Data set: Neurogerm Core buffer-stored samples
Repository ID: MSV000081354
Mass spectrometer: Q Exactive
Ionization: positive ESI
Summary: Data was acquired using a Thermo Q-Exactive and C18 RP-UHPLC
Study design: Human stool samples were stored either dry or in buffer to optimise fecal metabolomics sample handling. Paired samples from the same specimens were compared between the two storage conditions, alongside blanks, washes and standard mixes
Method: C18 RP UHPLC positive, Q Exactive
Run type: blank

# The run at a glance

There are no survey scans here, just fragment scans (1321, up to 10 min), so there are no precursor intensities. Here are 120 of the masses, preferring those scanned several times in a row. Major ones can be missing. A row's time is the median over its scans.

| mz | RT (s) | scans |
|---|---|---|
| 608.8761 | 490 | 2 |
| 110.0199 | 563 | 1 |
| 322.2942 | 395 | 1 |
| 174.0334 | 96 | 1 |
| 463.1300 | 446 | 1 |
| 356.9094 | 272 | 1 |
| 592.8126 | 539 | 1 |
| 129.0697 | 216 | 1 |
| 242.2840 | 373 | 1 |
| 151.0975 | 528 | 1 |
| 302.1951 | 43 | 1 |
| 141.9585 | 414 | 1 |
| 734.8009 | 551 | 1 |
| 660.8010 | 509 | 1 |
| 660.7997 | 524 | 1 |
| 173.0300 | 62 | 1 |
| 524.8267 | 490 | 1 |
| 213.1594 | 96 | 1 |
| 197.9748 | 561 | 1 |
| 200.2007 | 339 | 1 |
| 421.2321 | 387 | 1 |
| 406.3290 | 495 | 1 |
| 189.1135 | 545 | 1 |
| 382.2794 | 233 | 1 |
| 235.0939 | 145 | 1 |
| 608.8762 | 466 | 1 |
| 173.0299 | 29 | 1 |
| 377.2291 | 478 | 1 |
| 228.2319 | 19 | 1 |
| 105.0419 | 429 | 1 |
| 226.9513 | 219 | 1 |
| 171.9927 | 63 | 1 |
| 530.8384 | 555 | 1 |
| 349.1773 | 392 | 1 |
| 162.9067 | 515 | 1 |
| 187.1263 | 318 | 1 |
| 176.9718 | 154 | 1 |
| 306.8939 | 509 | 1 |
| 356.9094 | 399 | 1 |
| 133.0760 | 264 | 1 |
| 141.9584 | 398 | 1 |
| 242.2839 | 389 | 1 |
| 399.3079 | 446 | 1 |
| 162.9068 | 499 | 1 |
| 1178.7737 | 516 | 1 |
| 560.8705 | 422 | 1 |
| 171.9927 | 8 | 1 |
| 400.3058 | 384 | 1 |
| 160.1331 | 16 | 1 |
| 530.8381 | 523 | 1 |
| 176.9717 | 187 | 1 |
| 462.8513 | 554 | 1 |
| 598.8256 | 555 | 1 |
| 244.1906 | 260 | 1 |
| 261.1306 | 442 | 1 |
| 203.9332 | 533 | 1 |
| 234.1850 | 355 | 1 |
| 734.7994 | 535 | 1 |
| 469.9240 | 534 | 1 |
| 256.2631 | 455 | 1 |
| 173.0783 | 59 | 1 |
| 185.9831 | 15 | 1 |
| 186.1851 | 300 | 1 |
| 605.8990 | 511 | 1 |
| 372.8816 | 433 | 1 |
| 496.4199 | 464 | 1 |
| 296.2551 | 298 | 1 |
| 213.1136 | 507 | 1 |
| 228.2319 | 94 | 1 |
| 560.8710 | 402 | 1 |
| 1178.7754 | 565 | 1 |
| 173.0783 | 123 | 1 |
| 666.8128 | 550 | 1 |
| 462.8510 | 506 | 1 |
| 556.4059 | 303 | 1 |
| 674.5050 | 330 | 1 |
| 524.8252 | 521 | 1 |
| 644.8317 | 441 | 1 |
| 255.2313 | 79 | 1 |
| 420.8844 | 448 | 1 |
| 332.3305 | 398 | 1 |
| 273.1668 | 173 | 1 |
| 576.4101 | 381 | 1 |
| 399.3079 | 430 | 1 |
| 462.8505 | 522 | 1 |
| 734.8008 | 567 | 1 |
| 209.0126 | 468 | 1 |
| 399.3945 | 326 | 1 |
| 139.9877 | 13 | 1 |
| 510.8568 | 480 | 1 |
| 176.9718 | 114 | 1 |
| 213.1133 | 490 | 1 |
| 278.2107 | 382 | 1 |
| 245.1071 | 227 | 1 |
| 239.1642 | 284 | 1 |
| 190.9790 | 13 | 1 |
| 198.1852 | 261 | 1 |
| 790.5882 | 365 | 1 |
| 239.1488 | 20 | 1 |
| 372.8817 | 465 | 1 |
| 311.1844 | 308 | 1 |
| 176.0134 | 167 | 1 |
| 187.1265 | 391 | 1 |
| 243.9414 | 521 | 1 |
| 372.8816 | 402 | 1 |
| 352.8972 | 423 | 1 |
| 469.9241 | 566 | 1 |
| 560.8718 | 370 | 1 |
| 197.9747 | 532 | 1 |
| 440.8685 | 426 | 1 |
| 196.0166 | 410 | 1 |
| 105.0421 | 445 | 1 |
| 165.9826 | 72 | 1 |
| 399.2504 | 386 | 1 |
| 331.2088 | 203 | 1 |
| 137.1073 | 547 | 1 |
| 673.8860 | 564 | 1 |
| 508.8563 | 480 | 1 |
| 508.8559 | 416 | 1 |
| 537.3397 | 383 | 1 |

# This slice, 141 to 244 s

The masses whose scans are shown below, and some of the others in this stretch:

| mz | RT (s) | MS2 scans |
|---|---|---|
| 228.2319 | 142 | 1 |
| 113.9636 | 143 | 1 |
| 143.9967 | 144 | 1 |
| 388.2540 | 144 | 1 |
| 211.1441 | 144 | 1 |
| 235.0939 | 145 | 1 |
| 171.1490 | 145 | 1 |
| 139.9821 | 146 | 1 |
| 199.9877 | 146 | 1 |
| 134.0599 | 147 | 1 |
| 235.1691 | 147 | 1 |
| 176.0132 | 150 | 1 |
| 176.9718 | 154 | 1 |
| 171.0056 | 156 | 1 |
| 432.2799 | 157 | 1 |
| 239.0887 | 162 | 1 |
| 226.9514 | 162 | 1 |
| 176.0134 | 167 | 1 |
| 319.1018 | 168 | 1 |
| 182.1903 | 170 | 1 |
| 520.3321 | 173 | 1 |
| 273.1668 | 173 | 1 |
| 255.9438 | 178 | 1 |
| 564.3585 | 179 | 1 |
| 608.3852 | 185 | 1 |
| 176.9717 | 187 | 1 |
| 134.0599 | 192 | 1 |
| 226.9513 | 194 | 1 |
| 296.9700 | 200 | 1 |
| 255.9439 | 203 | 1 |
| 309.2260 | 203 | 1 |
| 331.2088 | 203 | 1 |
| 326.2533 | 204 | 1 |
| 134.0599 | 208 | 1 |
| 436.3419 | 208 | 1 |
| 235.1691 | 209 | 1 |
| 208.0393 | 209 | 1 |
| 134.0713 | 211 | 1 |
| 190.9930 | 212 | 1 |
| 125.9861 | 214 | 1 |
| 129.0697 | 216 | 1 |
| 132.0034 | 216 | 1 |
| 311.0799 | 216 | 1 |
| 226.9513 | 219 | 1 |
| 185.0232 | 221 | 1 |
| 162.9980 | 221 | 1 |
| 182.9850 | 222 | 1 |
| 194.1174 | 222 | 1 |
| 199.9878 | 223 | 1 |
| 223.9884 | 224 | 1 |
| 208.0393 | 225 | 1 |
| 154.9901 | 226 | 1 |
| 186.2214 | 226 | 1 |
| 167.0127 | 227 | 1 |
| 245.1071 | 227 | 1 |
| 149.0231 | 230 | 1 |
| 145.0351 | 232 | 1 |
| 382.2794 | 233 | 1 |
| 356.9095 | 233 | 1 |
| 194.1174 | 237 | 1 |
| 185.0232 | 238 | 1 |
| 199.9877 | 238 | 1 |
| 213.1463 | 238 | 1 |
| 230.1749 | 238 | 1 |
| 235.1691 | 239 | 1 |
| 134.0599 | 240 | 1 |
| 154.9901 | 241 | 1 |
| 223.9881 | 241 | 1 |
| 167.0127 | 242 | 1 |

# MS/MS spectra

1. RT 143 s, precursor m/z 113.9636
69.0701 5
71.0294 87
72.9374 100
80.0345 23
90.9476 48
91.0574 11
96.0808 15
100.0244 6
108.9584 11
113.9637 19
Probably not a sample metabolite as such: iron adduct ion, FeC2H4NO+.

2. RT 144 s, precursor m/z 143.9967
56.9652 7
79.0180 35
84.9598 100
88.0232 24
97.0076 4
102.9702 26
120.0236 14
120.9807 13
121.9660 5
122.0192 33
Reads as inorganic or metal-containing ion. This scan alone may not settle the call.

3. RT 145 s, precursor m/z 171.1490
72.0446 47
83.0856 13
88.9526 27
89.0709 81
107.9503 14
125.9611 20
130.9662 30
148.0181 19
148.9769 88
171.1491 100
Best ion formula, uncertain: C9H19N2O+.

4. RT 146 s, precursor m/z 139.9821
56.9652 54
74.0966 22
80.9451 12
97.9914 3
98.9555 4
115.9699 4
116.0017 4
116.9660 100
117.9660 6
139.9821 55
Reads as inorganic or metal-containing ion.

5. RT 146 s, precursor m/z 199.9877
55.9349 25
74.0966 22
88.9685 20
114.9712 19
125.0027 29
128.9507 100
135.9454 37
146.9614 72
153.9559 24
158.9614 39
Reads as inorganic or metal-containing ion.

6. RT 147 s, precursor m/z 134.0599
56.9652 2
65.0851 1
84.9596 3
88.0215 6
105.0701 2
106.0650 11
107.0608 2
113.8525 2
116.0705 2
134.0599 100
Likely formula C8H7NO ([M+H]+, ion C8H8NO+).

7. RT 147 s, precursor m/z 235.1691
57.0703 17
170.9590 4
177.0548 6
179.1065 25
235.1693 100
Tentatively 3,5-Ditert-butyl-4-hydroxybenzaldehyde, CC(C)(C)c1cc(C=O)cc(C(C)(C)C)c1O (C15H22O2, [M+H]+).
Annotated peaks: 57.0703 C4H9+ loss of C11H14O2 | 179.1065 C11H15O2+ loss of C4H8 | 235.1693 C15H23O2+ (precursor)
Structure candidates for C15H22O2 [M+H]+, most likely first: 3,5-Ditert-butyl-4-hydroxybenzaldehyde, CC(C)(C)c1cc(C=O)cc(C(C)(C)C)c1O: 0.69 | 3,5-Di-tert-butylsalicylaldehyde, CC(C)(C)c1cc(C=O)c(O)c(C(C)(C)C)c1: 0.19 | 3,5-Di-tert-butylbenzoic acid, CC(C)(C)c1cc(C(=O)O)cc(C(C)(C)C)c1: 0.03 | other: 0.09

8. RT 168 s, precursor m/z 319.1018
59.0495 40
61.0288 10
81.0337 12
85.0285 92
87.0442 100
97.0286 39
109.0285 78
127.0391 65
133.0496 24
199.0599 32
Best ion formula, uncertain: C13H19O9+.
Annotated peaks: 59.0495 C3H7O+ | 61.0288 C2H5O2+ | 81.0337 C5H5O+ | 85.0285 C4H5O2+ | 87.0442 C4H7O2+ | 97.0286 C5H5O2+ | 109.0285 C6H5O2+ | 127.0391 C6H7O3+ loss of C7H12O6 | 133.0496 C5H9O4+ loss of C8H10O5 | 199.0599 C9H11O5+ loss of C4H8O4

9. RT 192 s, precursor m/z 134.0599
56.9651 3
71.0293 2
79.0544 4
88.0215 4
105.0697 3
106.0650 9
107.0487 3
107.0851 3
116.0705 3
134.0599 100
Likely formula C8H7NO ([M+H]+, ion C8H8NO+).

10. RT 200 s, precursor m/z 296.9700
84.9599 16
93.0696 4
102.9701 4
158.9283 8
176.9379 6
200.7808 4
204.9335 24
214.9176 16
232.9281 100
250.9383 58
Reads as inorganic or metal-containing ion.

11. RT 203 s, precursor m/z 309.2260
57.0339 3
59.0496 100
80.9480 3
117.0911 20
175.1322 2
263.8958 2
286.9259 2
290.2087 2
Ion formula C15H33O6+; adduct and structure open.
Annotated peaks: 59.0496 C3H7O+ | 117.0911 C6H13O2+ loss of C9H20O4

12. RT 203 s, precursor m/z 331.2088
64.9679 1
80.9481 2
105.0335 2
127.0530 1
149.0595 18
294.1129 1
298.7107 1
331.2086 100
Ion formula C15H32NaO6+; adduct and structure open. Another ion of the same compound would help confirm this.

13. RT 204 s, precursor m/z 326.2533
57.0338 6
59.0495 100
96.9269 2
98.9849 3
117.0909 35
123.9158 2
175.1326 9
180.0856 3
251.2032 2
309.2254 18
[M+NH4]+ of C15H32O6, probably PPG (5), CC(O)COC(C)COC(C)COC(C)COC(C)CO.
Annotated peaks: 57.0338 C3H5O+ | 59.0495 C3H7O+ | 117.0909 C6H13O2+ | 175.1326 C9H19O3+ | 309.2254 C15H33O6+ loss of NH3
Structure candidates for C15H32O6 [M+NH4]+, most likely first: PPG (5), CC(O)COC(C)COC(C)COC(C)COC(C)CO: 0.71 | OCCCOCCCOCCCOCCCOCCCO: 0.09 | CC(O)COCC(C)OC(C)COCC(C)OC(C)CO: 0.03 | other: 0.17

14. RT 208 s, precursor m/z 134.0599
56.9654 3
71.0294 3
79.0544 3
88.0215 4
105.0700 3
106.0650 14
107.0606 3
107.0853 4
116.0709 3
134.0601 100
Likely formula C8H7NO ([M+H]+, ion C8H8NO+).

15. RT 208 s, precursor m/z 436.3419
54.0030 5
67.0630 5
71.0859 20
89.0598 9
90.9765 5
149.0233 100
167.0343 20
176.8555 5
Likely formula C26H42O4 ([M+NH4]+, ion C26H46NO4+).
Annotated peaks: 71.0859 C5H11+ | 149.0233 C8H5O3+ | 167.0343 C8H7O4+
Structure candidates for C26H42O4 [M+NH4]+, most likely first: Dinonyl phthalate, CCCCCCCCCOC(=O)c1ccccc1C(=O)OCCCCCCCCC: 0.11 | Octyl decyl phthalate, CCCCCCCCCCOC(=O)c1ccccc1C(=O)OCCCCCCCC: 0.05 | 1-O-heptyl 2-O-undecyl benzene-1,2-dicarboxylate, CCCCCCCCCCCOC(=O)c1ccccc1C(=O)OCCCCCCC: 0.04 | bis(2-ethylheptyl) benzene-1,2-dicarboxylate, CCCCCC(CC)COC(=O)c1ccccc1C(=O)OCC(CC)CCCCC: 0.03 | other: 0.77

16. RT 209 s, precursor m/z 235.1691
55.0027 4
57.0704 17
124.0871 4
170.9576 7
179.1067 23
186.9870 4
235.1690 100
Tentatively 3,5-Ditert-butyl-4-hydroxybenzaldehyde, CC(C)(C)c1cc(C=O)cc(C(C)(C)C)c1O (C15H22O2, [M+H]+).
Annotated peaks: 57.0704 C4H9+ loss of C11H14O2 | 179.1067 C11H15O2+ loss of C4H8 | 235.1690 C15H23O2+ (precursor)
Structure candidates for C15H22O2 [M+H]+, most likely first: 3,5-Ditert-butyl-4-hydroxybenzaldehyde, CC(C)(C)c1cc(C=O)cc(C(C)(C)C)c1O: 0.68 | 3,5-Di-tert-butylsalicylaldehyde, CC(C)(C)c1cc(C=O)c(O)c(C(C)(C)C)c1: 0.19 | 3,5-Di-tert-butylbenzoic acid, CC(C)(C)c1cc(C(=O)O)cc(C(C)(C)C)c1: 0.03 | other: 0.10

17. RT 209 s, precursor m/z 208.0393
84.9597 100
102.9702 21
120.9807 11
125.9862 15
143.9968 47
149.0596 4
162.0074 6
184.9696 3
Probably not a sample metabolite as such: calcium adduct ion, CaC7H10N3O2+.

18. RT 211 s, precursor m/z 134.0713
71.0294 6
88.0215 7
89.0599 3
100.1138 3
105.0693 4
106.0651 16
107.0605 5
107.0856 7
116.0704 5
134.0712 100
Ion formula C7H8N3+; adduct and structure open.

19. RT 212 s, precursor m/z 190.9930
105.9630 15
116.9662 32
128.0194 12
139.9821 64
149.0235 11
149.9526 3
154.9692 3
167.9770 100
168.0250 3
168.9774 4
Reads as inorganic or metal-containing ion.

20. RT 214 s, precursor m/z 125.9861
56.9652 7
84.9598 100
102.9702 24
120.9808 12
Probably not a sample metabolite as such: calcium adduct ion, CaC3H4NO2+.

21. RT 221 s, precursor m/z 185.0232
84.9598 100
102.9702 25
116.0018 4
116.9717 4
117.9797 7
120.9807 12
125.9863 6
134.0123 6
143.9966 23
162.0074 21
Probably not a sample metabolite as such: calcium adduct ion, CaC5H9N2O3+.

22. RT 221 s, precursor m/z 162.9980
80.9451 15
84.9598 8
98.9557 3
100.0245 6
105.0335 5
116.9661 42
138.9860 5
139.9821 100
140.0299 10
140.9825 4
Reads as inorganic or metal-containing ion.

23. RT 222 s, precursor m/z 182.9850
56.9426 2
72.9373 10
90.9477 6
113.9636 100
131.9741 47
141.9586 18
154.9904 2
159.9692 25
Reads as inorganic or metal-containing ion.

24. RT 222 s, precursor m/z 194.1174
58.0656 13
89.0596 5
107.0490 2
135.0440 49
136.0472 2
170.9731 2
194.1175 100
Tentatively (4-carboxyphenyl)methyl-trimethylazanium, C[N+](C)(C)Cc1ccc(C(=O)O)cc1 (C11H16NO2, [M]+).
Annotated peaks: 58.0656 C3H8N+ loss of C8H8O2 | 107.0490 C7H7O+ loss of C4H9NO | 135.0440 C8H7O2+ loss of C3H9N | 194.1175 C11H16NO2+ (precursor)
Structure candidates for C11H16NO2 [M]+, most likely first: (4-carboxyphenyl)methyl-trimethylazanium, C[N+](C)(C)Cc1ccc(C(=O)O)cc1: 0.57 | (3-carboxyphenyl)methyl-trimethylazanium, C[N+](C)(C)Cc1cccc(C(=O)O)c1: 0.06 | other: 0.37

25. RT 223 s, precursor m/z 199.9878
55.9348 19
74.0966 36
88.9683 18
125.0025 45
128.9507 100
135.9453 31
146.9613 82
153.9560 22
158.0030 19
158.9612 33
Probably not a sample metabolite as such: iron adduct ion, FeC5H8N2O3+.

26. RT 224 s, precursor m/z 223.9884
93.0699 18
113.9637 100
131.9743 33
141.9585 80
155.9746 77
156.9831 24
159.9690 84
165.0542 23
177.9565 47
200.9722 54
Reads as inorganic or metal-containing ion.

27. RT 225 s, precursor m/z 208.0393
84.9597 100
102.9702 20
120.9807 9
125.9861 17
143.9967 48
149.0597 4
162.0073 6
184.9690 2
Probably not a sample metabolite as such: calcium adduct ion, CaC7H10N3O2+.

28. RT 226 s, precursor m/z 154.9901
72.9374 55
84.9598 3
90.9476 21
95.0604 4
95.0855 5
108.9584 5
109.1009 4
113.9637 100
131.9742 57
Reads as inorganic or metal-containing ion.

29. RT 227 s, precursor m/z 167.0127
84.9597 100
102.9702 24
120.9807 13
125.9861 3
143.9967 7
Reads as inorganic or metal-containing ion.

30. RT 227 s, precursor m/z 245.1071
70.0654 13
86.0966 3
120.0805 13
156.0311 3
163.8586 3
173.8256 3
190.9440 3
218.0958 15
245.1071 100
Likely formula C17H12N2 ([M+H]+, ion C17H13N2+).

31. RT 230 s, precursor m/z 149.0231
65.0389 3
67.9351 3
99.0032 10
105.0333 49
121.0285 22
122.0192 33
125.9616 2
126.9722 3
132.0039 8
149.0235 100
Ion formula C8H5O3+; adduct and structure open. This scan alone may not settle the call.
Annotated peaks: 65.0389 C5H5+ loss of C3O3 | 105.0333 C7H5O+ loss of CO2 | 121.0285 C7H5O2+ loss of CO | 149.0235 C8H5O3+ (precursor)

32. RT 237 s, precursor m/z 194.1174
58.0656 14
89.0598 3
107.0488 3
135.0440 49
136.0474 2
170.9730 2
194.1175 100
Tentatively (4-carboxyphenyl)methyl-trimethylazanium, C[N+](C)(C)Cc1ccc(C(=O)O)cc1 (C11H16NO2, [M]+).
Annotated peaks: 58.0656 C3H8N+ loss of C8H8O2 | 107.0488 C7H7O+ loss of C4H9NO | 135.0440 C8H7O2+ loss of C3H9N | 194.1175 C11H16NO2+ (precursor)
Structure candidates for C11H16NO2 [M]+, most likely first: (4-carboxyphenyl)methyl-trimethylazanium, C[N+](C)(C)Cc1ccc(C(=O)O)cc1: 0.57 | (3-carboxyphenyl)methyl-trimethylazanium, C[N+](C)(C)Cc1cccc(C(=O)O)c1: 0.06 | other: 0.37

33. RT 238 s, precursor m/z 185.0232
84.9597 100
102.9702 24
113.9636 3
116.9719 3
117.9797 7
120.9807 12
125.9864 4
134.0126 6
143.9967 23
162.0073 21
Probably not a sample metabolite as such: calcium adduct ion, CaC5H9N2O3+.

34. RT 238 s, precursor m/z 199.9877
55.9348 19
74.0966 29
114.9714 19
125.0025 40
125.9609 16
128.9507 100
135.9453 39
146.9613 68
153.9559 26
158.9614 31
Reads as inorganic or metal-containing ion.

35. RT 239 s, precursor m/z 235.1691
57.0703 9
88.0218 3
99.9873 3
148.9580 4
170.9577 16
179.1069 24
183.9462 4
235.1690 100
Likely formula C15H22O2 ([M+H]+, ion C15H23O2+). This scan alone may not settle the call.
Annotated peaks: 57.0703 C4H9+ loss of C11H14O2 | 179.1069 C11H15O2+ loss of C4H8 | 235.1690 C15H23O2+ (precursor)
Structure candidates for C15H22O2 [M+H]+, most likely first: 3,5-Ditert-butyl-4-hydroxybenzaldehyde, CC(C)(C)c1cc(C=O)cc(C(C)(C)C)c1O: 0.43 | 3,5-Di-tert-butylsalicylaldehyde, CC(C)(C)c1cc(C=O)c(O)c(C(C)(C)C)c1: 0.09 | other: 0.48

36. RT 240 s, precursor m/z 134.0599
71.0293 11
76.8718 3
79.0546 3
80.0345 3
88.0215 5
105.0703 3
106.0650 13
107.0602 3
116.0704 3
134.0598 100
Likely formula C8H7NO ([M+H]+, ion C8H8NO+).

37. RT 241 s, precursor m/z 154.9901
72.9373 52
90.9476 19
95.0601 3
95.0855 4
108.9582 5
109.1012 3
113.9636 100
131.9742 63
Reads as inorganic or metal-containing ion.

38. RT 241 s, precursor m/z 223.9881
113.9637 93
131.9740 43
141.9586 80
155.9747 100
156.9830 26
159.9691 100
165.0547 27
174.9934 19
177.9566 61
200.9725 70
Reads as inorganic or metal-containing ion.

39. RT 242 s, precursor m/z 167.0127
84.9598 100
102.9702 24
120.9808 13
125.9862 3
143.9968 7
Reads as inorganic or metal-containing ion.

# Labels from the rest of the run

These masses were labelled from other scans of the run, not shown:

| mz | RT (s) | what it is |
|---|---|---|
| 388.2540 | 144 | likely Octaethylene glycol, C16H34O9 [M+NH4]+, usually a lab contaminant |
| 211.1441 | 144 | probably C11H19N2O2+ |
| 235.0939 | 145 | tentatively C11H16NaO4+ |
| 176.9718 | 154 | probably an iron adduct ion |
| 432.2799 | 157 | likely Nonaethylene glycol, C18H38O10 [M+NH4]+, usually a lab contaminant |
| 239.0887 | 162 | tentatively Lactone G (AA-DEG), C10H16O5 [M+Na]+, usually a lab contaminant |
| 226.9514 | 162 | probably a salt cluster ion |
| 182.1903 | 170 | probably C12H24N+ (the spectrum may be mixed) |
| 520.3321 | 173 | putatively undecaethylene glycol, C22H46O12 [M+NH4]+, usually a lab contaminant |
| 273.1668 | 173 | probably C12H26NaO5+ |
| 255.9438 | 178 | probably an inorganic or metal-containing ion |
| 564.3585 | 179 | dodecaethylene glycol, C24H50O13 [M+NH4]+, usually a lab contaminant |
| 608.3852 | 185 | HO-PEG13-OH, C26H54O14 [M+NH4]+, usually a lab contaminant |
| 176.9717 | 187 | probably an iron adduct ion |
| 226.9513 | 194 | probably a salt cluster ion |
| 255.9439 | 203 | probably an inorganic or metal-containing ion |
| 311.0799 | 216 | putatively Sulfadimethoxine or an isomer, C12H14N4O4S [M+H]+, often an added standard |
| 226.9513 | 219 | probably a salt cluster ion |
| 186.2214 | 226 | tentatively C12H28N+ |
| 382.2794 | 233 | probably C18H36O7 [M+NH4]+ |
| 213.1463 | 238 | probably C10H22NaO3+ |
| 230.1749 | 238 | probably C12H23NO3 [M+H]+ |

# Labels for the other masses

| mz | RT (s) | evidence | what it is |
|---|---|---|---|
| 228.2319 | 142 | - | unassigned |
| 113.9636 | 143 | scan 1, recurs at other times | probably an iron adduct ion (perhaps background, or a peak's tail) |
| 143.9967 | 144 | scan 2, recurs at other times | probably an inorganic or metal-containing ion (perhaps background, or a peak's tail) |
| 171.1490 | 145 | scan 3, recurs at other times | tentatively C9H19N2O+ (perhaps background, or a peak's tail) |
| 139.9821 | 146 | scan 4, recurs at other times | probably an inorganic or metal-containing ion (perhaps background, or a peak's tail) |
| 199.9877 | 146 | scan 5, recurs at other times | probably an inorganic or metal-containing ion (perhaps background, or a peak's tail) |
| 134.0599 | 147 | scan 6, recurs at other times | probably C8H7NO [M+H]+ (perhaps background, or a peak's tail) |
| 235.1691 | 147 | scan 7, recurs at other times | tentatively 3,5-Ditert-butyl-4-hydroxybenzaldehyde, C15H22O2 [M+H]+, usually a lab contaminant (perhaps background, or a peak's tail) |
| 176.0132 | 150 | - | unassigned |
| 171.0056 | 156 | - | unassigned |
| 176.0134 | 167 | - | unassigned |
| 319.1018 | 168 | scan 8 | tentatively C13H19O9+ |
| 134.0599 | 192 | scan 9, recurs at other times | probably C8H7NO [M+H]+ (perhaps background, or a peak's tail) |
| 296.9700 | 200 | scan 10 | probably an inorganic or metal-containing ion |
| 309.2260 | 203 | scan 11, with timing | probably [M+H]+ of the molecule that gives 326.2533 (likely PPG (5)), usually a lab contaminant |
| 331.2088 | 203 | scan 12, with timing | probably [M+Na]+ of the molecule that gives 326.2533 (likely PPG (5)), usually a lab contaminant |
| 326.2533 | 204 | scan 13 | likely PPG (5), C15H32O6 [M+NH4]+, usually a lab contaminant |
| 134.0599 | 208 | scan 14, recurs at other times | probably C8H7NO [M+H]+ (perhaps background, or a peak's tail) |
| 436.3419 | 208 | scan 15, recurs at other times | probably C26H42O4 [M+NH4]+ (perhaps background, or a peak's tail) |
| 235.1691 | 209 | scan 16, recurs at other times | tentatively 3,5-Ditert-butyl-4-hydroxybenzaldehyde, C15H22O2 [M+H]+, usually a lab contaminant (perhaps background, or a peak's tail) |
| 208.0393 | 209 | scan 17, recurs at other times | probably a calcium adduct ion (perhaps background, or a peak's tail) |
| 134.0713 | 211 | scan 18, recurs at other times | probably C7H8N3+ (perhaps background, or a peak's tail) |
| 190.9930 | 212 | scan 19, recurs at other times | probably an inorganic or metal-containing ion (perhaps background, or a peak's tail) |
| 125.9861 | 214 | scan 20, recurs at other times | probably a calcium adduct ion (perhaps background, or a peak's tail) |
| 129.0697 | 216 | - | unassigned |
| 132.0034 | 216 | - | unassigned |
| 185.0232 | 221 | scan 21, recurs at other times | probably a calcium adduct ion (perhaps background, or a peak's tail) |
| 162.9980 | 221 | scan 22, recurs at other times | probably an inorganic or metal-containing ion (perhaps background, or a peak's tail) |
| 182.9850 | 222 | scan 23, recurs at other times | probably an inorganic or metal-containing ion (perhaps background, or a peak's tail) |
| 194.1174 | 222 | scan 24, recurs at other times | tentatively (4-carboxyphenyl)methyl-trimethylazanium, C11H16NO2 [M]+, usually a lab contaminant (perhaps background, or a peak's tail) |
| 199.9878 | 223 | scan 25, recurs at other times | probably an iron adduct ion (perhaps background, or a peak's tail) |
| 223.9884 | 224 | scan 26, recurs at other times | probably an inorganic or metal-containing ion (perhaps background, or a peak's tail) |
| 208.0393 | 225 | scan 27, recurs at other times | probably a calcium adduct ion (perhaps background, or a peak's tail) |
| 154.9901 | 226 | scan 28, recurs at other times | probably an inorganic or metal-containing ion (perhaps background, or a peak's tail) |
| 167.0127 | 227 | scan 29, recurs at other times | probably an inorganic or metal-containing ion (perhaps background, or a peak's tail) |
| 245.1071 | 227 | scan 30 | probably C17H12N2 [M+H]+ |
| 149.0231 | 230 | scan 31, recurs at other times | probably C8H5O3+ (perhaps background, or a peak's tail) |
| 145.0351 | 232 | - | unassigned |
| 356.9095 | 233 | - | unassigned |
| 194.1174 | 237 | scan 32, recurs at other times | tentatively (4-carboxyphenyl)methyl-trimethylazanium, C11H16NO2 [M]+, usually a lab contaminant (perhaps background, or a peak's tail) |
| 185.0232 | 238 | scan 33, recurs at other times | probably a calcium adduct ion (perhaps background, or a peak's tail) |
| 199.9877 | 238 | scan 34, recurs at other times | probably an inorganic or metal-containing ion (perhaps background, or a peak's tail) |
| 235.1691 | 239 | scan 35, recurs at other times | probably C15H22O2 [M+H]+ (perhaps background, or a peak's tail) |
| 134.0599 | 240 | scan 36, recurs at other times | probably C8H7NO [M+H]+ (perhaps background, or a peak's tail) |
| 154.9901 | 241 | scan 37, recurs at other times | probably an inorganic or metal-containing ion (perhaps background, or a peak's tail) |
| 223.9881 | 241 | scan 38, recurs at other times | probably an inorganic or metal-containing ion (perhaps background, or a peak's tail) |
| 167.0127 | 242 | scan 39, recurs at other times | probably an inorganic or metal-containing ion (perhaps background, or a peak's tail) |

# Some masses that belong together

- At 204 s, 3 masses probably come from one molecule, likely PPG (5) (C15H32O6), usually a lab contaminant: 326.2533 [M+NH4]+, 309.2260 [M+H]+ and 331.2088 [M+Na]+.